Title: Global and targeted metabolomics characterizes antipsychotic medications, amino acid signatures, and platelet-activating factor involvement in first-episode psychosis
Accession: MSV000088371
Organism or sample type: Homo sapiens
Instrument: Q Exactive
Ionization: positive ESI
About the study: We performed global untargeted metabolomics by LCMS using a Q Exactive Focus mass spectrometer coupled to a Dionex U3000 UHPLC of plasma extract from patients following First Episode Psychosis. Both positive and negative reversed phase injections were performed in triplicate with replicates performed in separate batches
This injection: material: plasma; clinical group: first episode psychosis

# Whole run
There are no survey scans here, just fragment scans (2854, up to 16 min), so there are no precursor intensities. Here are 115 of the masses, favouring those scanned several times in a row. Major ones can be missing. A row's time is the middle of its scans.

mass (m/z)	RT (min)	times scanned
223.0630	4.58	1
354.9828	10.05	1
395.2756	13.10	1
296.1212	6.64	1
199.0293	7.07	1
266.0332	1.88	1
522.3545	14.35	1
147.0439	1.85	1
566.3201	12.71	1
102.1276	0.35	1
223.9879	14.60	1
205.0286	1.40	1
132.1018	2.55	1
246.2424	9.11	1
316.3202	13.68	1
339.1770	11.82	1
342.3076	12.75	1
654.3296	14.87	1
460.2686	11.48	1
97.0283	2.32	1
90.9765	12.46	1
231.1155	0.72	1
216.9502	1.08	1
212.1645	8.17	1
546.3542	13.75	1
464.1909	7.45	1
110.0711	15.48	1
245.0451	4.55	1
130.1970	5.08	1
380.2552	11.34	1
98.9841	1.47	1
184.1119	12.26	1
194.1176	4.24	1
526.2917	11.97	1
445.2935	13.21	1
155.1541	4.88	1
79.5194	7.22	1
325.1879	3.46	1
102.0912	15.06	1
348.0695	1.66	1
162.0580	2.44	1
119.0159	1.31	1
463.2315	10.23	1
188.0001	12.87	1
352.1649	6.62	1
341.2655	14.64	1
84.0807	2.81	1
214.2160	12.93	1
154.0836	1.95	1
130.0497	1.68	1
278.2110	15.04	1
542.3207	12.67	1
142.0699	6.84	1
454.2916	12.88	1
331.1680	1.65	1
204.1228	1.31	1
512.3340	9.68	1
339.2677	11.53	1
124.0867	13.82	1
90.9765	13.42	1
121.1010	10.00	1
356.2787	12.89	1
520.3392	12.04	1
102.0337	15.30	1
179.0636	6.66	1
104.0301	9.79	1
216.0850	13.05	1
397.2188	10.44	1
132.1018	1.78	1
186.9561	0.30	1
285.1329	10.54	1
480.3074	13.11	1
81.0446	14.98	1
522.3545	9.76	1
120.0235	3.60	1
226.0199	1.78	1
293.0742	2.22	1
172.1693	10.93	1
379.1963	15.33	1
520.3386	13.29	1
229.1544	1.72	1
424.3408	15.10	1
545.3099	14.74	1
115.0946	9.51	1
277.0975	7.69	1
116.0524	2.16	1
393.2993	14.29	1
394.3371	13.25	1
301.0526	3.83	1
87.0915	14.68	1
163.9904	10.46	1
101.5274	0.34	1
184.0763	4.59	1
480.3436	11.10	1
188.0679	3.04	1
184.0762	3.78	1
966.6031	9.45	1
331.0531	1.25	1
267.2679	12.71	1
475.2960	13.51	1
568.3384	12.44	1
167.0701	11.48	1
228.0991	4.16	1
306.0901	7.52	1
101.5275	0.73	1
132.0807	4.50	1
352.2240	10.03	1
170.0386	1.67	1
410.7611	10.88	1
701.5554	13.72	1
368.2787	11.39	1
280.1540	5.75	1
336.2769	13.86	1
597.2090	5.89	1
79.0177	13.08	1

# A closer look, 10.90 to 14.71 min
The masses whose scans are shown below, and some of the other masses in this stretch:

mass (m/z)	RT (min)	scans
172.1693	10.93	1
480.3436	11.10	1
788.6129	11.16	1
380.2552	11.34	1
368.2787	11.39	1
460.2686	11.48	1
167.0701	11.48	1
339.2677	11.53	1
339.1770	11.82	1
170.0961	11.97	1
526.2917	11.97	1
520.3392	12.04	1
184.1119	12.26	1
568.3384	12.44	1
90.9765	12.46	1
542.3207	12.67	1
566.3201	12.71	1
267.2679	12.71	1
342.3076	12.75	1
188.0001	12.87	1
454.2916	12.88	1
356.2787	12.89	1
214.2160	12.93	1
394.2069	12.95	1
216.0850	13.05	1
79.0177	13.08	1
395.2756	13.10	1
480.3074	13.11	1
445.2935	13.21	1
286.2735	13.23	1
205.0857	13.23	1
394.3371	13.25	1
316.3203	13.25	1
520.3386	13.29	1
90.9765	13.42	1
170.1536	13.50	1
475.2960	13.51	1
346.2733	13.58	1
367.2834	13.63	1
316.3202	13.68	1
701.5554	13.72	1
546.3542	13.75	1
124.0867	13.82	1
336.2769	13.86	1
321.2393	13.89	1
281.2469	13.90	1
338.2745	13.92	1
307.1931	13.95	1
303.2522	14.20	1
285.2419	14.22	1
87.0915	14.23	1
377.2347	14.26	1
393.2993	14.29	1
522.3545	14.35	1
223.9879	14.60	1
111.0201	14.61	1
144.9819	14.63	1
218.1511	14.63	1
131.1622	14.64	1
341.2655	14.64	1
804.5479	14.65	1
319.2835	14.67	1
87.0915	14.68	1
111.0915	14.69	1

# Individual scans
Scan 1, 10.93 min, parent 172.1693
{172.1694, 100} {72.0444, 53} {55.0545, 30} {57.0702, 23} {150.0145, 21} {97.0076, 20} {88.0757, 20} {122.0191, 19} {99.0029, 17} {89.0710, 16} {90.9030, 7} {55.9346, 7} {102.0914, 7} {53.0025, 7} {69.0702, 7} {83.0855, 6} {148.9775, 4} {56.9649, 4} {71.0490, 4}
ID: Likely formula C10H21NO ([M+H]+, ion C10H22NO+).
Chance of each structure for C10H21NO [M+H]+: Decanamide, CCCCCCCCCC(N)=O: 0.06; N-pentylpentanamide, CCCCCNC(=O)CCCC: 0.04; something else: 0.90
Assigned peaks: 172.1694 C10H22NO+ (precursor); 102.0914 C5H12NO+ (C5H10 lost); 88.0757 C4H10NO+ (C6H12 lost); 83.0855 C6H11+ (C4H11NO lost); 72.0444 C3H6NO+ (C7H16 lost); 71.0490 C4H7O+ (C6H15N lost); 69.0702 C5H9+ (C5H13NO lost); 57.0702 C4H9+ (C6H13NO lost); 55.0545 C4H7+ (C6H15NO lost)

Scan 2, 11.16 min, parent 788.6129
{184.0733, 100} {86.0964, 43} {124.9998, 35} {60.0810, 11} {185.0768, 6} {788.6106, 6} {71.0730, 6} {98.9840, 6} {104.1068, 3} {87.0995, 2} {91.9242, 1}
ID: PC 36:1, C44H86NO8P, [M+H]+; phosphatidylcholine by its class-specific fragments. Only the total of carbons and double bonds is known.
Assigned peaks: 788.6106 C44H87NO8P+ (precursor); 184.0733 C5H15NO4P+; 124.9998 C2H6O4P+; 98.9840 H4O4P+; 86.0964 C5H12N+; 60.0810 C3H10N+

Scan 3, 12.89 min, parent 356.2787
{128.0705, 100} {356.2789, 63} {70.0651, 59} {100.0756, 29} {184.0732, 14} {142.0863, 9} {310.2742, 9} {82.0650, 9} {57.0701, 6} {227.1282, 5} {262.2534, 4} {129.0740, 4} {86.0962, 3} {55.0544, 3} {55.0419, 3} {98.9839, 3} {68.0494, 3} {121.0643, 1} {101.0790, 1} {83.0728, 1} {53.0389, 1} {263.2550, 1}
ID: Composition C20H38NO4+; not identified further. Likely class: Carboxylic acids and derivatives.
Assigned peaks: 356.2789 C20H38NO4+ (precursor); 310.2742 C19H36NO2+ (CH2O2 lost); 262.2534 C18H32N+ (C2H6O4 lost); 227.1282 C12H19O4+ (C8H19N lost); 142.0863 C7H12NO2+; 128.0705 C6H10NO2+; 100.0756 C5H10NO+; 82.0650 C5H8N+; 70.0651 C4H8N+; 57.0701 C4H9+

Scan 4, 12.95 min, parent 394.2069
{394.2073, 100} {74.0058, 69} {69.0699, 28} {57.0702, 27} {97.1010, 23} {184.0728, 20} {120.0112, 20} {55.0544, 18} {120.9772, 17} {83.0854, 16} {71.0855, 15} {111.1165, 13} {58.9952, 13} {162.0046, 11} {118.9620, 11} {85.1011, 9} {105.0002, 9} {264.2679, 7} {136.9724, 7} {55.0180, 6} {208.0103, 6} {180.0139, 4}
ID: Likely formula C18H35NO4S2 ([M+H]+, ion C18H36NO4S2+). Likely class: Carboxylic acids and derivatives.
Chance of each structure for C18H35NO4S2 [M+H]+: CCCCCCCCCCCCOC(=O)CCSSCC(N)C(=O)O (in silico): 0.21; something else: 0.79
Assigned peaks: 394.2073 C18H36NO4S2+ (precursor); 208.0103 C6H10NO3S2+ (C12H26O lost); 180.0139 C5H10NO2S2+; 162.0046 C5H8NOS2+; 136.9724 C3H5O2S2+; 120.9772 C3H5OS2+; 120.0112 C3H6NO2S+; 118.9620 C3H3OS2+; 111.1165 C8H15+; 105.0002 C3H5O2S+; 97.1010 C7H13+; 85.1011 C6H13+; 83.0854 C6H11+; 74.0058 C2H4NS+; 71.0855 C5H11+; 69.0699 C5H9+; 58.9952 C2H3S+; 57.0702 C4H9+; 55.0544 C4H7+; 55.0180 C3H3O+

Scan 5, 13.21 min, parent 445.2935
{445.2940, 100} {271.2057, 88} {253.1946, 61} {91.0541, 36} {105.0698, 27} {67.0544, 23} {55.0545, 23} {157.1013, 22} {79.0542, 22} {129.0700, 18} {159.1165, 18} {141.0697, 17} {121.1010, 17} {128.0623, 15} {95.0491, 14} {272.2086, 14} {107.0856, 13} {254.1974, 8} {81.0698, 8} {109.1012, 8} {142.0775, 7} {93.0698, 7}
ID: Likely formula C27H40O5 ([M+H]+, ion C27H41O5+). Likely class: Steroids and steroid derivatives.
Chance of each structure for C27H40O5 [M+H]+: CC1C2C(CC3C4CC=C5CC(O)CCC5(C)C4CCC32C)OC12CCC(C(=O)O)CO2 (in silico): 0.08; C=C1COC2(OC3CC4C5CC=C6CC(O)CCC6(C)C5CCC4(C)C3C2C)C(O)C1O (in silico): 0.03; something else: 0.89
Assigned peaks: 445.2940 C27H41O5+ (precursor); 271.2057 C19H27O+ (C8H14O4 lost); 253.1946 C19H25+ (C8H16O5 lost); 159.1165 C12H15+; 157.1013 C12H13+; 141.0697 C11H9+; 129.0700 C10H9+; 128.0623 C10H8+•; 121.1010 C9H13+; 109.1012 C8H13+; 107.0856 C8H11+; 105.0698 C8H9+; 95.0491 C6H7O+; 93.0698 C7H9+; 91.0541 C7H7+; 81.0698 C6H9+; 79.0542 C6H7+; 67.0544 C5H7+; 55.0545 C4H7+

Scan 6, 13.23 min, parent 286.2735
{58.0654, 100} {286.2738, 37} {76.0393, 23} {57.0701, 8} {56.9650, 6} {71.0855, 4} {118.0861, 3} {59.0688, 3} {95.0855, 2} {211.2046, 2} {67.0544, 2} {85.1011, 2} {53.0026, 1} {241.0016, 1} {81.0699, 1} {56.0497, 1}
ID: Likely formula C17H35NO2 ([M+H]+, ion C17H36NO2+).
Chance of each structure for C17H35NO2 [M+H]+: dodecyl 3-(dimethylamino)propanoate, CCCCCCCCCCCCOC(=O)CCN(C)C: 0.10; something else: 0.90
Assigned peaks: 286.2738 C17H36NO2+ (precursor); 76.0393 C2H6NO2+; 58.0654 C3H8N+; 57.0701 C4H9+

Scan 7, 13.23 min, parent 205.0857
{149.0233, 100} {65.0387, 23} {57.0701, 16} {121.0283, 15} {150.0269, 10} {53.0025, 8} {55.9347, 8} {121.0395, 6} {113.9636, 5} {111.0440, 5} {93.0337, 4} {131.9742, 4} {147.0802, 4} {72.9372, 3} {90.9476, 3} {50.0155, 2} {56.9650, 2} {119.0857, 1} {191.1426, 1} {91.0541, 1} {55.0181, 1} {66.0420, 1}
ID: Best structure, with high confidence: Monobutyl phthalate, CCCCOC(=O)c1ccccc1C(=O)O (C12H14O4, [M+H-H2O]+). Likely class: Benzene and substituted derivatives.
Chance of each structure for C12H14O4 [M+H-H2O]+: Monobutyl phthalate, CCCCOC(=O)c1ccccc1C(=O)O: 0.93; something else: 0.07
Assigned peaks: 149.0233 C8H5O3+ (piece *C(=O)c1ccccc1C(=O)O); 121.0283 C7H5O2+ (piece *c1ccccc1C(=O)O); 111.0440 C6H7O2+ (C6H6O lost); 93.0337 C6H5O+ (C6H8O2 lost); 65.0387 C5H5+ (C7H8O3 lost); 57.0701 C4H9+ (piece *CCCC); 53.0025 C3HO+ (C9H12O2 lost)

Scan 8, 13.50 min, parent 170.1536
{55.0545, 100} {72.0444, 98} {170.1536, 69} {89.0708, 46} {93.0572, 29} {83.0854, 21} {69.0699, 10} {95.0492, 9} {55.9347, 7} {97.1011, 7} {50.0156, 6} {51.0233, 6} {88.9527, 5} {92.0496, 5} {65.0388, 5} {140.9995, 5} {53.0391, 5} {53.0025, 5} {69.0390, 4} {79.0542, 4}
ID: Composition C10H20NO+; not identified further.
Assigned peaks: 170.1536 C10H20NO+ (precursor); 97.1011 C7H13+ (C3H7NO lost); 83.0854 C6H11+ (C4H9NO lost); 72.0444 C3H6NO+ (C7H14 lost); 69.0699 C5H9+ (C5H11NO lost); 65.0388 C5H5+; 55.0545 C4H7+ (C6H13NO lost); 53.0391 C4H5+ (C6H15NO lost); 53.0025 C3HO+; 51.0233 C4H3+

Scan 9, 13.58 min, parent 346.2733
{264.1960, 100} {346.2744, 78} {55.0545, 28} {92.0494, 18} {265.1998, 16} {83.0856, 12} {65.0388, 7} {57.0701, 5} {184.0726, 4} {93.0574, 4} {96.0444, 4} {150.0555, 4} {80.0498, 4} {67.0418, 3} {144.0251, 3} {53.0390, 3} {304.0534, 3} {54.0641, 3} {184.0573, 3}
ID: Composition C22H36NO2+; not identified further.
Assigned peaks: 346.2744 C22H36NO2+ (precursor); 264.1960 C16H26NO2+ (C6H10 lost); 96.0444 C5H6NO+; 92.0494 C6H6N+; 83.0856 C6H11+; 65.0388 C5H5+; 57.0701 C4H9+; 55.0545 C4H7+

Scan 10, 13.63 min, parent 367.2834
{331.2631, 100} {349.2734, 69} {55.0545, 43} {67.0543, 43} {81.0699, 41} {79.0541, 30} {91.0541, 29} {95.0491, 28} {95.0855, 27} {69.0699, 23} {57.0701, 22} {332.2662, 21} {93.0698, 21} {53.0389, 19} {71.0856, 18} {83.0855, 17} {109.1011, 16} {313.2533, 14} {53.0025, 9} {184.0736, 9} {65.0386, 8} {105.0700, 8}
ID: Composition C22H39O4+; not identified further.
Assigned peaks: 349.2734 C22H37O3+ (H2O lost); 331.2631 C22H35O2+ (2 H2O lost); 313.2533 C22H33O+ (3 H2O lost); 109.1011 C8H13+; 105.0700 C8H9+; 95.0855 C7H11+; 95.0491 C6H7O+; 93.0698 C7H9+; 91.0541 C7H7+; 83.0855 C6H11+; 81.0699 C6H9+; 79.0541 C6H7+; 71.0856 C5H11+; 69.0699 C5H9+; 67.0543 C5H7+; 65.0386 C5H5+; 57.0701 C4H9+; 55.0545 C4H7+; 53.0389 C4H5+; 53.0025 C3HO+

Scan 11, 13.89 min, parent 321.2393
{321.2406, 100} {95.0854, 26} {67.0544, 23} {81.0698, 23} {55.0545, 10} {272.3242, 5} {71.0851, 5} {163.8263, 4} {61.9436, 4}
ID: Composition C18H34NaO3+; not identified further. Another ion of the same compound would help confirm this.
Assigned peaks: 321.2406 C18H34NaO3+ (precursor); 95.0854 C7H11+; 81.0698 C6H9+; 71.0851 C5H11+; 67.0544 C5H7+; 55.0545 C4H7+

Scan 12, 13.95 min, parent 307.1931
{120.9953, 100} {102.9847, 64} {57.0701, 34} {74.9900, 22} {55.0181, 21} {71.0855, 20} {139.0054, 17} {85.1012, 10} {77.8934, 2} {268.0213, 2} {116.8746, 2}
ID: Likely formula C15H30O4S ([M+H]+, ion C15H31O4S+).
Chance of each structure for C15H30O4S [M+H]+: 3-dodecylsulfonylpropanoic acid, CCCCCCCCCCCCS(=O)(=O)CCC(=O)O: 0.16; something else: 0.84
Assigned peaks: 139.0054 C3H7O4S+ (C12H24 lost); 120.9953 C3H5O3S+ (C12H26O lost); 102.9847 C3H3O2S+; 85.1012 C6H13+; 74.9900 C2H3OS+; 71.0855 C5H11+; 57.0701 C4H9+; 55.0181 C3H3O+

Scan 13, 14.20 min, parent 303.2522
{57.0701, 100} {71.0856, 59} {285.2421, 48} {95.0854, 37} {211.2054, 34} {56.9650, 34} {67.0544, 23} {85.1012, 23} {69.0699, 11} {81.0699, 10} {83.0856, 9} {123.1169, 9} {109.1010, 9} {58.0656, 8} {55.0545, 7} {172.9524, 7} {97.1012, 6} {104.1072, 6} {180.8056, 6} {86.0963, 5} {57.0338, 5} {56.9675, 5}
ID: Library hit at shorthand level: MG 14:0 | C17H34O4 | [M+H]+. Compound class: monoacylglycerol.
Assigned peaks: 285.2421 C17H33O3+ (H2O lost); 211.2054 C14H27O+ (C3H8O3 lost); 123.1169 C9H15+; 109.1010 C8H13+; 97.1012 C7H13+; 95.0854 C7H11+; 85.1012 C6H13+; 83.0856 C6H11+; 81.0699 C6H9+; 71.0856 C5H11+; 69.0699 C5H9+; 67.0544 C5H7+; 57.0701 C4H9+; 57.0338 C3H5O+; 55.0545 C4H7+

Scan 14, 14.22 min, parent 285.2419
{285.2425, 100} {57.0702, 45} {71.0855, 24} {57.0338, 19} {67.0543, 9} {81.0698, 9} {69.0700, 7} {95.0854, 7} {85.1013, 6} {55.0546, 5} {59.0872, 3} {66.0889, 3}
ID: Appears at about the same time as scan 13, and the two masses fit one molecule, C17H34O4, as [M+H]+ there and [M+H-H2O]+ here. So this ion is probably C17H33O3+.
Assigned peaks: 285.2425 C17H33O3+ (precursor); 95.0854 C7H11+ (C10H22O3 lost); 85.1013 C6H13+; 81.0698 C6H9+; 71.0855 C5H11+; 69.0700 C5H9+; 67.0543 C5H7+; 57.0702 C4H9+; 57.0338 C3H5O+; 55.0546 C4H7+

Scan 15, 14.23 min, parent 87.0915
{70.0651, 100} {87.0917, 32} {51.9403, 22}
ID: Composition C4H11N2+; not identified further.
Assigned peaks: 87.0917 C4H11N2+ (precursor); 70.0651 C4H8N+ (NH3 lost)

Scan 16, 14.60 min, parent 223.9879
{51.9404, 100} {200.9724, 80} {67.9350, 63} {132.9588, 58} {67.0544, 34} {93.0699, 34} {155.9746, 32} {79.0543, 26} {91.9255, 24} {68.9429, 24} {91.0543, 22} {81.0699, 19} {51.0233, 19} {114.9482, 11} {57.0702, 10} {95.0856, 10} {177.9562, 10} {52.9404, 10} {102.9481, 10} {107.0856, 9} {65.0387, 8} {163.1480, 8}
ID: Likely inorganic or metal-containing ion. A better scan would help confirm this.

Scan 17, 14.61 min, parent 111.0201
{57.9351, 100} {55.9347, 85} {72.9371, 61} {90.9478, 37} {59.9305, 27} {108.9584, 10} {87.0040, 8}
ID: Likely inorganic or metal-containing ion.

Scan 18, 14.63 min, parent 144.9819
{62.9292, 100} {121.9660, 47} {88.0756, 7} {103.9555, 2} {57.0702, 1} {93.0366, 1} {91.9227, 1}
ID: Likely inorganic or metal-containing ion.

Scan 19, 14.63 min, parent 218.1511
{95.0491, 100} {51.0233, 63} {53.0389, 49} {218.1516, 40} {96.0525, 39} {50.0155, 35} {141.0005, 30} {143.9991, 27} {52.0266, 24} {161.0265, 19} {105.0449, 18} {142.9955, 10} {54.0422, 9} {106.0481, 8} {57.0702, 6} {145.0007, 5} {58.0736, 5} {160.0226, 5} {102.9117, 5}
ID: By mass alone: 95.0491 C6H7O+, 57.0702 C4H9+, 53.0389 C4H5+, 51.0233 C4H3+. No confident formula. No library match.

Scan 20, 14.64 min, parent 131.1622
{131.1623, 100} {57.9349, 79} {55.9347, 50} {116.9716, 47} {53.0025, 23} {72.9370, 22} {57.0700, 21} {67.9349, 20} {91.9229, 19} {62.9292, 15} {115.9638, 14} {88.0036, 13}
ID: Likely inorganic or metal-containing ion. A better scan would help confirm this.

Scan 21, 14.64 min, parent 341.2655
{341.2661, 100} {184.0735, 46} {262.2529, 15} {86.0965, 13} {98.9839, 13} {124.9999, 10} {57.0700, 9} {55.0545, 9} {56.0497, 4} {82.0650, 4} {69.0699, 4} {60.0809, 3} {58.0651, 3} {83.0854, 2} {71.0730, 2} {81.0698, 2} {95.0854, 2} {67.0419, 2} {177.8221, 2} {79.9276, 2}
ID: By mass alone: 86.0965 C5H12N+, 83.0854 C6H11+, 82.0650 C5H8N+, 69.0699 C5H9+, 60.0809 C3H10N+, 58.0651 C3H8N+, 57.0700 C4H9+, 56.0497 C3H6N+, 55.0545 C4H7+. No confident formula. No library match.

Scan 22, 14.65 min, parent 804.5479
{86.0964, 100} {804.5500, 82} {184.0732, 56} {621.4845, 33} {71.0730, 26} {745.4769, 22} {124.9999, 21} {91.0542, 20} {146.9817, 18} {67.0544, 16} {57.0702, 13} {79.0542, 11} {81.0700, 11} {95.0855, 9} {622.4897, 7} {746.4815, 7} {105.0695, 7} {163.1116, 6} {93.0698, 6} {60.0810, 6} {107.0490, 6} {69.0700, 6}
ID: Likely formula C46H78NO8P ([M+H]+, ion C46H79NO8P+). Likely class: Glycerophospholipids. A better scan would help confirm this.
Assigned peaks: 804.5500 C46H79NO8P+ (precursor); 745.4769 C43H70O8P+ (C3H9N lost); 184.0732 C5H15NO4P+; 163.1116 C11H15O+; 124.9999 C2H6O4P+; 107.0490 C7H7O+; 105.0695 C8H9+; 95.0855 C7H11+; 93.0698 C7H9+; 91.0542 C7H7+; 86.0964 C5H12N+; 81.0700 C6H9+; 79.0542 C6H7+; 69.0700 C5H9+; 67.0544 C5H7+; 60.0810 C3H10N+; 57.0702 C4H9+

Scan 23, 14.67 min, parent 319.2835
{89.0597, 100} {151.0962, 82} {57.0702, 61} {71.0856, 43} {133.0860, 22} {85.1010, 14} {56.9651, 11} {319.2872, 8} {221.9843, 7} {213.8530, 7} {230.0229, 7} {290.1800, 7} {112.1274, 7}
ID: Neutral formula C18H38O4 ([M+H]+); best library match Triethylene Glycol Monododecyl Ether, SMILES CCCCCCCCCCCCOCCOCCOCCO. The spectrum does not place double bonds or branches.
Assigned peaks: 319.2872 C18H39O4+ (precursor); 151.0962 C6H15O4+ (C12H24 lost); 85.1010 C6H13+; 71.0856 C5H11+; 57.0702 C4H9+

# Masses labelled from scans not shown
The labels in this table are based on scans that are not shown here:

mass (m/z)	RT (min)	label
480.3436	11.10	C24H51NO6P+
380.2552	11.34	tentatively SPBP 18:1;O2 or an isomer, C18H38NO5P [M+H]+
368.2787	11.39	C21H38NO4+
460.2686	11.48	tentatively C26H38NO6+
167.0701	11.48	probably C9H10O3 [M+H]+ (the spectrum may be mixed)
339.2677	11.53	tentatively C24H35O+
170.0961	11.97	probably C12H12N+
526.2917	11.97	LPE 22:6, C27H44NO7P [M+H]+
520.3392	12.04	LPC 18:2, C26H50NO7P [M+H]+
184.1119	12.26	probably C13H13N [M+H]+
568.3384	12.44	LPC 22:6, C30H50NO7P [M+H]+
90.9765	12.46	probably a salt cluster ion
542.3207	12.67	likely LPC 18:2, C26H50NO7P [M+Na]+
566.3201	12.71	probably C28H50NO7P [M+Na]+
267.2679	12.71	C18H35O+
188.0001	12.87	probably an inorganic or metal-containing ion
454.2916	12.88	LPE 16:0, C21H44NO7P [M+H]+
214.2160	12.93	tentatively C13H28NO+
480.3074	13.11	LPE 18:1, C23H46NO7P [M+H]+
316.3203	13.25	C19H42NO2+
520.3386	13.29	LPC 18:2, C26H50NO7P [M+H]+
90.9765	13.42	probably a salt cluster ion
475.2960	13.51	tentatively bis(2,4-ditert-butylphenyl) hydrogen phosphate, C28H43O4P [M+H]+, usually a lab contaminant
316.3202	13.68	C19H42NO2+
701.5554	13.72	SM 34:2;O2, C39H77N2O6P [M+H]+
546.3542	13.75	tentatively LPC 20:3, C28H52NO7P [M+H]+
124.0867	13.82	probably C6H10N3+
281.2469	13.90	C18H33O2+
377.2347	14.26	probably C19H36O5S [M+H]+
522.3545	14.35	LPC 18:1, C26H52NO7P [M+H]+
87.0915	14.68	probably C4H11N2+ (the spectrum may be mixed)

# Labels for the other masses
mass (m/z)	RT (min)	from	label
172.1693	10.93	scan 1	probably C10H21NO [M+H]+
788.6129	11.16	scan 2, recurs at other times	PC 36:1, C44H86NO8P [M+H]+ (perhaps background, or a peak's tail)
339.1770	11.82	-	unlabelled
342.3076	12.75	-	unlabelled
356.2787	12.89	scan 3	C20H38NO4+
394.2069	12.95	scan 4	probably C18H35NO4S2 [M+H]+
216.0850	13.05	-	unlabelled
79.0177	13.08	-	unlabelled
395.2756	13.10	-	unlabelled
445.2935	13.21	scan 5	probably C27H40O5 [M+H]+
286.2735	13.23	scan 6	probably C17H35NO2 [M+H]+
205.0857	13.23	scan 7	Monobutyl phthalate, C12H14O4 [M+H-H2O]+, usually a lab contaminant
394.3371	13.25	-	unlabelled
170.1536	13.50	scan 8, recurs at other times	C10H20NO+ (perhaps background, or a peak's tail)
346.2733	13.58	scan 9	C22H36NO2+
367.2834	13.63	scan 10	C22H39O4+
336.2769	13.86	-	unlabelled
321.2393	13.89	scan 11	probably C18H34NaO3+
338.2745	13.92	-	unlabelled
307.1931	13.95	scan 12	probably C15H30O4S [M+H]+
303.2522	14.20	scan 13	putatively MG 14:0, C17H34O4 [M+H]+
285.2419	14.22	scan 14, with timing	probably [M+H-H2O]+ of the molecule that gives 303.2522 (putatively MG 14:0)
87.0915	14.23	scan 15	C4H11N2+
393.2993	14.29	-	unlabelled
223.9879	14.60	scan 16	probably an inorganic or metal-containing ion
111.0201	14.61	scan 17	probably an inorganic or metal-containing ion
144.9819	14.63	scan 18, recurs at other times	probably an inorganic or metal-containing ion (perhaps background, or a peak's tail)
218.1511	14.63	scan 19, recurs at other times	unlabelled (perhaps background, or a peak's tail)
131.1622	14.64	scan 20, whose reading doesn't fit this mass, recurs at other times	unlabelled (perhaps background, or a peak's tail)
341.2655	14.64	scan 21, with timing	probably [M+Na]+ of the molecule that gives 319.2835 (putatively Triethylene Glycol Monododecyl Ether or an isomer), usually a lab contaminant
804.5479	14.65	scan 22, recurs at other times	probably C46H78NO8P [M+H]+ (perhaps background, or a peak's tail)
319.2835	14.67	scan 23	putatively Triethylene Glycol Monododecyl Ether or an isomer, C18H38O4 [M+H]+, usually a lab contaminant
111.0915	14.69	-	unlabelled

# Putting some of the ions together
- At 14.20 min, 2 masses probably come from one molecule, putatively MG 14:0 (C17H34O4): 303.2522 [M+H]+ and 285.2419 [M+H-H2O]+.
- At 14.67 min, 2 masses probably come from one molecule, putatively Triethylene Glycol Monododecyl Ether or an isomer (C18H38O4), usually a lab contaminant: 319.2835 [M+H]+ and 341.2655 [M+Na]+.